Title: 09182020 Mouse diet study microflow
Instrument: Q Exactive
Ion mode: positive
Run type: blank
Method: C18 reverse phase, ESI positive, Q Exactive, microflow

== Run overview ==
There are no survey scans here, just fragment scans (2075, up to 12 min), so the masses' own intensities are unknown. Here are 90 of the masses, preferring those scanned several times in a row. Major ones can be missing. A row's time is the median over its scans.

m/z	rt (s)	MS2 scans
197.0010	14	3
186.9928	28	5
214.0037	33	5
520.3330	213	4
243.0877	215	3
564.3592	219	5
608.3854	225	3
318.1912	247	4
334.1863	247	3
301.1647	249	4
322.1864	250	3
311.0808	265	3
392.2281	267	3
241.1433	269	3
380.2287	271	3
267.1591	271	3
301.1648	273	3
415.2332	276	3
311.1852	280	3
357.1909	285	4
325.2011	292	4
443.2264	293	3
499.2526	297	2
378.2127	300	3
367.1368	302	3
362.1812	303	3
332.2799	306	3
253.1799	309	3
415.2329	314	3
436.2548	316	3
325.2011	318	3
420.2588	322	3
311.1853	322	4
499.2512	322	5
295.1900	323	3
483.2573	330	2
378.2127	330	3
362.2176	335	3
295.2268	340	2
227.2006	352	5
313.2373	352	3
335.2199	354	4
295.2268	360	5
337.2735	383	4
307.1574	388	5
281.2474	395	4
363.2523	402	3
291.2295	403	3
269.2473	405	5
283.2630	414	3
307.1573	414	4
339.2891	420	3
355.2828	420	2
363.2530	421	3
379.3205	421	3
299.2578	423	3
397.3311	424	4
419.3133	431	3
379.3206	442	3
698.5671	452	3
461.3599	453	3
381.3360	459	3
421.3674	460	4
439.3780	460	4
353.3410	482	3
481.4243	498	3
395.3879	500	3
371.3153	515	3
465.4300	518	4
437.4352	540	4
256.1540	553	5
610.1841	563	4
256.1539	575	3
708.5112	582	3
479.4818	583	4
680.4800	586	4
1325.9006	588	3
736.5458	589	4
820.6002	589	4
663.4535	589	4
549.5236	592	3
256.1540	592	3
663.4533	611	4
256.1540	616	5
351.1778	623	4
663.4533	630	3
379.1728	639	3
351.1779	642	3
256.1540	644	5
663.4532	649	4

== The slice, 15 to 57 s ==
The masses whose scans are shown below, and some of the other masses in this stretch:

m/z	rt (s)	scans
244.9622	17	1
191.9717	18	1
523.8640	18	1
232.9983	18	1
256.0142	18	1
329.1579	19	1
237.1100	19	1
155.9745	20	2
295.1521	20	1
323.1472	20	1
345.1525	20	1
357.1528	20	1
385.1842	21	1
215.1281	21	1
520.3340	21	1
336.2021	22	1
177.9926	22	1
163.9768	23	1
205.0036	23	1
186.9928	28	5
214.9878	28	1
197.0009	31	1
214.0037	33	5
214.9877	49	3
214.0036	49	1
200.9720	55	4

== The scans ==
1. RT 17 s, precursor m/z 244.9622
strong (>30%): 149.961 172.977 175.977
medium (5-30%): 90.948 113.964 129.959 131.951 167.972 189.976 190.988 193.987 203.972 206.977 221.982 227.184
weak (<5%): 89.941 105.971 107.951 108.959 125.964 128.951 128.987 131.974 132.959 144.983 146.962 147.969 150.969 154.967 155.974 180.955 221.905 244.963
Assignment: Likely inorganic or metal-containing ion. Estimated probability 0.65.

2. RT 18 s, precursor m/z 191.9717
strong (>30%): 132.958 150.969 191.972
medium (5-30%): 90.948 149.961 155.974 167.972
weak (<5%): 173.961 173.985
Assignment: Likely inorganic or metal-containing ion. Estimated probability 0.80.

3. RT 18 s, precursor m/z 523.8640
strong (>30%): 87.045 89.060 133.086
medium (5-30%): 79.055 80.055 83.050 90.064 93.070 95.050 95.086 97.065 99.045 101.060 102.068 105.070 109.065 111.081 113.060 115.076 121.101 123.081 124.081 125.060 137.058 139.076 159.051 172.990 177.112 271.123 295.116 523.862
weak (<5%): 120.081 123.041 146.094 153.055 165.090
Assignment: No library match. Formula: undetermined. Low-mass fragments fit 125.060 C7H9O2+, 115.076 C6H11O2+, 113.060 C6H9O2+, 111.081 C7H11O+, 109.065 C7H9O+, 105.070 C8H9+, 101.060 C5H9O2+, 99.045 C5H7O2+, 97.065 C6H9O+, 95.086 C7H11+, 95.050 C6H7O+, 93.070 C7H9+, 89.060 C4H9O2+, 87.045 C4H7O2+, 83.050 C5H7O+, 79.055 C6H7+.

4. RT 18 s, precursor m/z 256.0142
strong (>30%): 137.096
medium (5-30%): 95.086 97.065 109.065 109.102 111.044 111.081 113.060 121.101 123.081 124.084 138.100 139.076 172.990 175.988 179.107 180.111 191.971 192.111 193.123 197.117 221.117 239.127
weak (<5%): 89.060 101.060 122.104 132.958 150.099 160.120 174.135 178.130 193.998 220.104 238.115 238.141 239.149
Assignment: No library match. Formula: undetermined.

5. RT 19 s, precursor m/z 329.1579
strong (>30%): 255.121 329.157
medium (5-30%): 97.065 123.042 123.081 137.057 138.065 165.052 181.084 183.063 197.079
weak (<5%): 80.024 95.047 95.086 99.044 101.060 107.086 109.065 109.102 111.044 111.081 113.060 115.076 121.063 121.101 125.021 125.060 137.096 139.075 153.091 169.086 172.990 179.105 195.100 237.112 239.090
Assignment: Ion C14H26NaO7+, likely [M+Na]+ of C14H26O7; structure open. Estimated probability 0.80.
Peaks: 95.047 C4H8NaO+ | 95.086 C7H11+ | 97.065 C6H9O+ | 99.044 C5H7O2+ | 101.060 C5H9O2+ | 107.086 C8H11+ | 109.065 C7H9O+ | 109.102 C8H13+ | 111.044 C6H7O2+ | 111.081 C7H11O+ | 113.060 C6H9O2+ | 115.076 C6H11O2+ | 121.063 C6H10NaO+ | 125.021 C4H6NaO3+ | 125.060 C7H9O2+ | 137.057 C6H10NaO2+ | 139.075 C8H11O2+ | 153.091 C9H13O2+ | 165.052 C7H10NaO3+ | 169.086 C9H13O3+ | 179.105 C9H16NaO2+ | 181.084 C8H14NaO3+ | 183.063 C7H12NaO4+ | 195.100 C9H16NaO3+ | 197.079 C8H14NaO4+ | 237.112 C13H17O4+ | 239.090 C10H16NaO5+ (C4H10O2 lost) | 255.121 C11H20NaO5+ (C3H6O2 lost) | 329.157 precursor

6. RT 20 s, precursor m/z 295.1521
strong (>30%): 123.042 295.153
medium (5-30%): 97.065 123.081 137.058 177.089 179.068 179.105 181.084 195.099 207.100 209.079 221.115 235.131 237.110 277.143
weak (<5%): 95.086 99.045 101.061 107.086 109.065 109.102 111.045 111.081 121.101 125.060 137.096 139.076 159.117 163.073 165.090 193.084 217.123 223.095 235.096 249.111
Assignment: Ion C14H24NaO5+, likely [M+Na]+ of C14H24O5; structure open. Estimated probability 0.74.
Peaks: 95.086 C7H11+ | 97.065 C6H9O+ | 99.045 C5H7O2+ | 101.061 C5H9O2+ | 107.086 C8H11+ | 109.065 C7H9O+ | 109.102 C8H13+ | 111.045 C6H7O2+ | 111.081 C7H11O+ | 125.060 C7H9O2+ | 137.058 C6H10NaO2+ | 139.076 C8H11O2+ | 159.117 C12H15+ | 163.073 C8H12NaO2+ | 177.089 C9H14NaO2+ | 179.068 C8H12NaO3+ | 179.105 C9H16NaO2+ | 181.084 C8H14NaO3+ | 193.084 C9H14NaO3+ | 195.099 C9H16NaO3+ | 207.100 C10H16NaO3+ (C4H8O2 lost) | 209.079 C9H14NaO4+ (C5H10O lost) | 217.123 C14H17O2+ | 221.115 C11H18NaO3+ (C3H6O2 lost) | 223.095 C10H16NaO4+ (C4H8O lost) | 235.131 C12H20NaO3+ (C2H4O2 lost) | 237.110 C11H18NaO4+ (C3H6O lost) | 249.111 C12H18NaO4+ (C2H6O lost) | 277.143 C14H22NaO4+ (H2O lost) | 295.153 precursor

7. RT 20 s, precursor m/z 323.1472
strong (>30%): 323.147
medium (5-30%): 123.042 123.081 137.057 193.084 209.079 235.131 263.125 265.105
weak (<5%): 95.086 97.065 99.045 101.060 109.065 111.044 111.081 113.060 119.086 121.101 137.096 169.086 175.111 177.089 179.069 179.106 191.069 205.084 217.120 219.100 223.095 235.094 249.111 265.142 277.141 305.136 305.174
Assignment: Tentative composition C15H24NaO6+. Another ion of the same compound would help confirm this. Estimated probability 0.65.
Peaks: 95.086 C7H11+ | 97.065 C6H9O+ | 99.045 C5H7O2+ | 101.060 C5H9O2+ | 109.065 C7H9O+ | 111.044 C6H7O2+ | 111.081 C7H11O+ | 113.060 C6H9O2+ | 119.086 C9H11+ | 137.057 C6H10NaO2+ | 169.086 C9H13O3+ | 175.111 C10H16NaO+ | 177.089 C9H14NaO2+ | 179.069 C8H12NaO3+ | 191.069 C9H12NaO3+ | 193.084 C9H14NaO3+ | 205.084 C10H14NaO3+ | 209.079 C9H14NaO4+ | 217.120 C12H18NaO2+ | 219.100 C11H16NaO3+ | 223.095 C10H16NaO4+ | 235.094 C11H16NaO4+ (C4H8O2 lost) | 235.131 C12H20NaO3+ (C3H4O3 lost) | 249.111 C12H18NaO4+ (C3H6O2 lost) | 263.125 C13H20NaO4+ (C2H4O2 lost) | 265.105 C12H18NaO5+ (C3H6O lost) | 265.142 C13H22NaO4+ (C2H2O2 lost) | 277.141 C14H22NaO4+ (CH2O2 lost) | 305.136 C15H22NaO5+ (H2O lost) | 323.147 precursor

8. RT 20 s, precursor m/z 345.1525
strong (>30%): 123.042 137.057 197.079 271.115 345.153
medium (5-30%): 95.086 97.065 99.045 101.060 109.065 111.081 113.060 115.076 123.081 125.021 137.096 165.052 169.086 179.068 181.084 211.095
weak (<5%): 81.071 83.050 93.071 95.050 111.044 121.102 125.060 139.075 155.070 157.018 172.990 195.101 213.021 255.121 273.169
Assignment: Ion C14H26NaO8+, likely [M+Na]+ of C14H26O8; structure open. Estimated probability 0.74.
Peaks: 81.071 C6H9+ | 83.050 C5H7O+ | 95.086 C7H11+ | 97.065 C6H9O+ | 99.045 C5H7O2+ | 101.060 C5H9O2+ | 109.065 C7H9O+ | 111.044 C6H7O2+ | 111.081 C7H11O+ | 113.060 C6H9O2+ | 115.076 C6H11O2+ | 125.021 C4H6NaO3+ | 137.057 C6H10NaO2+ | 139.075 C8H11O2+ | 155.070 C8H11O3+ | 165.052 C7H10NaO3+ | 169.086 C9H13O3+ | 179.068 C8H12NaO3+ | 181.084 C8H14NaO3+ | 197.079 C8H14NaO4+ | 211.095 C9H16NaO4+ | 271.115 C11H20NaO6+ (C3H6O2 lost) | 273.169 C12H26NaO5+ (C2O3 lost) | 345.153 precursor

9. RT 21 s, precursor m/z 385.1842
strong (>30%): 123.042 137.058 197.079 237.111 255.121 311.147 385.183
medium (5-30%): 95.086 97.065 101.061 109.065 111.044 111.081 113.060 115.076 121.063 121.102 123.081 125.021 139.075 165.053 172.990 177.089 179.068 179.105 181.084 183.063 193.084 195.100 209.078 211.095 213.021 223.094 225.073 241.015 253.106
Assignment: Tentative composition C17H30NaO8+. Estimated probability 0.62.
Peaks: 95.086 C7H11+ | 97.065 C6H9O+ | 101.061 C5H9O2+ | 109.065 C7H9O+ | 111.044 C6H7O2+ | 111.081 C7H11O+ | 113.060 C6H9O2+ | 115.076 C6H11O2+ | 121.063 C6H10NaO+ | 125.021 C4H6NaO3+ | 137.058 C6H10NaO2+ | 139.075 C8H11O2+ | 165.053 C7H10NaO3+ | 177.089 C9H14NaO2+ | 179.068 C8H12NaO3+ | 179.105 C9H16NaO2+ | 181.084 C8H14NaO3+ | 183.063 C7H12NaO4+ | 193.084 C9H14NaO3+ | 195.100 C9H16NaO3+ | 197.079 C8H14NaO4+ | 209.078 C9H14NaO4+ | 211.095 C9H16NaO4+ | 223.094 C10H16NaO4+ | 237.111 C11H18NaO4+ | 253.106 C11H18NaO5+ | 255.121 C11H20NaO5+ | 311.147 C14H24NaO6+ (C3H6O2 lost) | 385.183 precursor

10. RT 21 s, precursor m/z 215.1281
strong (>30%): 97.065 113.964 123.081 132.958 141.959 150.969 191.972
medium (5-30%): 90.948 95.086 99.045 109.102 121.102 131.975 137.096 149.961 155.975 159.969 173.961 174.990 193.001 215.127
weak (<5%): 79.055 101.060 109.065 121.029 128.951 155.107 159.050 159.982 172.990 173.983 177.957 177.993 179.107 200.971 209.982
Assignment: Ion C11H19O4+, likely [M+H]+ of C11H18O4; structure open. Some main peaks are unassigned, so the spectrum may be mixed.

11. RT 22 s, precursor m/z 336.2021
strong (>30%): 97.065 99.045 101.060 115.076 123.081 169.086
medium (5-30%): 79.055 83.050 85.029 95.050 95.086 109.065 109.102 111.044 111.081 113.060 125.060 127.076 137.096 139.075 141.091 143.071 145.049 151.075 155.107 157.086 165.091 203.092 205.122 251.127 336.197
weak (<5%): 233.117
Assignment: Ion C15H30NO7+, likely [M+NH4]+ of C15H26O7; structure open. Estimated probability 0.88.
Peaks: 79.055 C6H7+ | 83.050 C5H7O+ | 85.029 C4H5O2+ | 95.050 C6H7O+ | 95.086 C7H11+ | 97.065 C6H9O+ | 99.045 C5H7O2+ | 101.060 C5H9O2+ | 109.065 C7H9O+ | 109.102 C8H13+ | 111.044 C6H7O2+ | 111.081 C7H11O+ | 113.060 C6H9O2+ | 115.076 C6H11O2+ | 125.060 C7H9O2+ | 127.076 C7H11O2+ | 139.075 C8H11O2+ | 141.091 C8H13O2+ | 143.071 C7H11O3+ | 145.049 C6H9O4+ | 151.075 C9H11O2+ | 155.107 C9H15O2+ | 157.086 C8H13O3+ | 165.091 C10H13O2+ | 169.086 C9H13O3+ | 203.092 C9H15O5+ | 205.122 C13H17O2+ | 233.117 C14H17O3+

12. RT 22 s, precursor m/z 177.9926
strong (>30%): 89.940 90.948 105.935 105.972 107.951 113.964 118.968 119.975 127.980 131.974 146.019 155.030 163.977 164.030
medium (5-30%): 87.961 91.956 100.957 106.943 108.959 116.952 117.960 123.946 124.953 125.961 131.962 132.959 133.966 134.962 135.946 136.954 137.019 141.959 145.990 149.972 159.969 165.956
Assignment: Likely inorganic or metal-containing ion. Estimated probability 0.65.

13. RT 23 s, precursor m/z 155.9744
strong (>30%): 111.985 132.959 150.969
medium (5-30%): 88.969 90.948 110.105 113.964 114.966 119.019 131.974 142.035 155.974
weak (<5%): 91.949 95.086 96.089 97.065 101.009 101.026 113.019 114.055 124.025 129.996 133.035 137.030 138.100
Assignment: Likely inorganic or metal-containing ion. Estimated probability 0.80.

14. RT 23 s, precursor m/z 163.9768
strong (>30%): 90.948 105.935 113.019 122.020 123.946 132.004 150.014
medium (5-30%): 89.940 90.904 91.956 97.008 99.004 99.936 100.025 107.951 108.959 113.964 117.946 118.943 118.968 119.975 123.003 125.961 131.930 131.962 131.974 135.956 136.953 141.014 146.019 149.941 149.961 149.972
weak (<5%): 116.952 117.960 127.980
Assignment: Likely inorganic or metal-containing ion. Estimated probability 0.80.

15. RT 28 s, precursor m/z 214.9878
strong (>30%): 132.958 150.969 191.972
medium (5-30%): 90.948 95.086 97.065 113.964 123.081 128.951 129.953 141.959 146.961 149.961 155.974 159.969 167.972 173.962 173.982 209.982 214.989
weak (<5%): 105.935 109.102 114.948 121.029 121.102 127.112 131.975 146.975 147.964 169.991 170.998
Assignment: Likely inorganic or metal-containing ion. Estimated probability 0.80.

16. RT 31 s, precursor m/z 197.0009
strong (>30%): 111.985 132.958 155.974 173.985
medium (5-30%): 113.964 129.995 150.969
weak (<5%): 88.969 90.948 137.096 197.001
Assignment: Likely inorganic or metal-containing ion. Estimated probability 0.80.

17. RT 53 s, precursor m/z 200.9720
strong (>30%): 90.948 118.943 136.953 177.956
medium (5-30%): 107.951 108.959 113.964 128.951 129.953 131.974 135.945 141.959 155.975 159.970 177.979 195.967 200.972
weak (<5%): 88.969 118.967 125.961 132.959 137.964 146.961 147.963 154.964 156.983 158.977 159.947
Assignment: Likely inorganic or metal-containing ion. Estimated probability 0.80.

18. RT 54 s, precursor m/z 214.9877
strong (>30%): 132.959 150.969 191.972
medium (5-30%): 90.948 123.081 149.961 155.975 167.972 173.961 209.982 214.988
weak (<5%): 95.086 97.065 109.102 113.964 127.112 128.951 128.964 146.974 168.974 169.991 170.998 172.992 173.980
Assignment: Likely inorganic or metal-containing ion. Estimated probability 0.80.

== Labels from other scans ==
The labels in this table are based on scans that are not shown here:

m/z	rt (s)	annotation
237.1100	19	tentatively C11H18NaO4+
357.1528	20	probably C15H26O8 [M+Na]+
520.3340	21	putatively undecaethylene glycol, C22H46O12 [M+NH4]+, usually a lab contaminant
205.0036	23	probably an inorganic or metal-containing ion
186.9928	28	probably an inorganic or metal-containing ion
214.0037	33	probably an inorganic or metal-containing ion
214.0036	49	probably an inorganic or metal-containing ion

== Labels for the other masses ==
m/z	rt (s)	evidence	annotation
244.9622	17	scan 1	probably an inorganic or metal-containing ion
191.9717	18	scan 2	probably an inorganic or metal-containing ion
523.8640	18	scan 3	no label
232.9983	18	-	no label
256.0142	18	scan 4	no label
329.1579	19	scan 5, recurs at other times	probably C14H26O7 [M+Na]+ (perhaps background, or a peak's tail)
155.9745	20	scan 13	probably an inorganic or metal-containing ion
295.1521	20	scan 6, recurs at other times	probably C14H24O5 [M+Na]+ (perhaps background, or a peak's tail)
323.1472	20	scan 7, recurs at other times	tentatively C15H24NaO6+ (perhaps background, or a peak's tail)
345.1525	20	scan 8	probably C14H26O8 [M+Na]+
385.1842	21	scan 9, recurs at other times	tentatively C17H30NaO8+ (perhaps background, or a peak's tail)
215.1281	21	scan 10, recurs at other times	probably C11H18O4 [M+H]+ (the spectrum may be mixed) (perhaps background, or a peak's tail)
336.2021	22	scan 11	probably C15H26O7 [M+NH4]+
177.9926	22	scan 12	probably an inorganic or metal-containing ion
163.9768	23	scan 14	probably an inorganic or metal-containing ion
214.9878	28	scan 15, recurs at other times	probably an inorganic or metal-containing ion (perhaps background, or a peak's tail)
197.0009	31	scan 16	probably an inorganic or metal-containing ion
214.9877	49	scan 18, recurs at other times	probably an inorganic or metal-containing ion (perhaps background, or a peak's tail)
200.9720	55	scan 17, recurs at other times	probably an inorganic or metal-containing ion (perhaps background, or a peak's tail)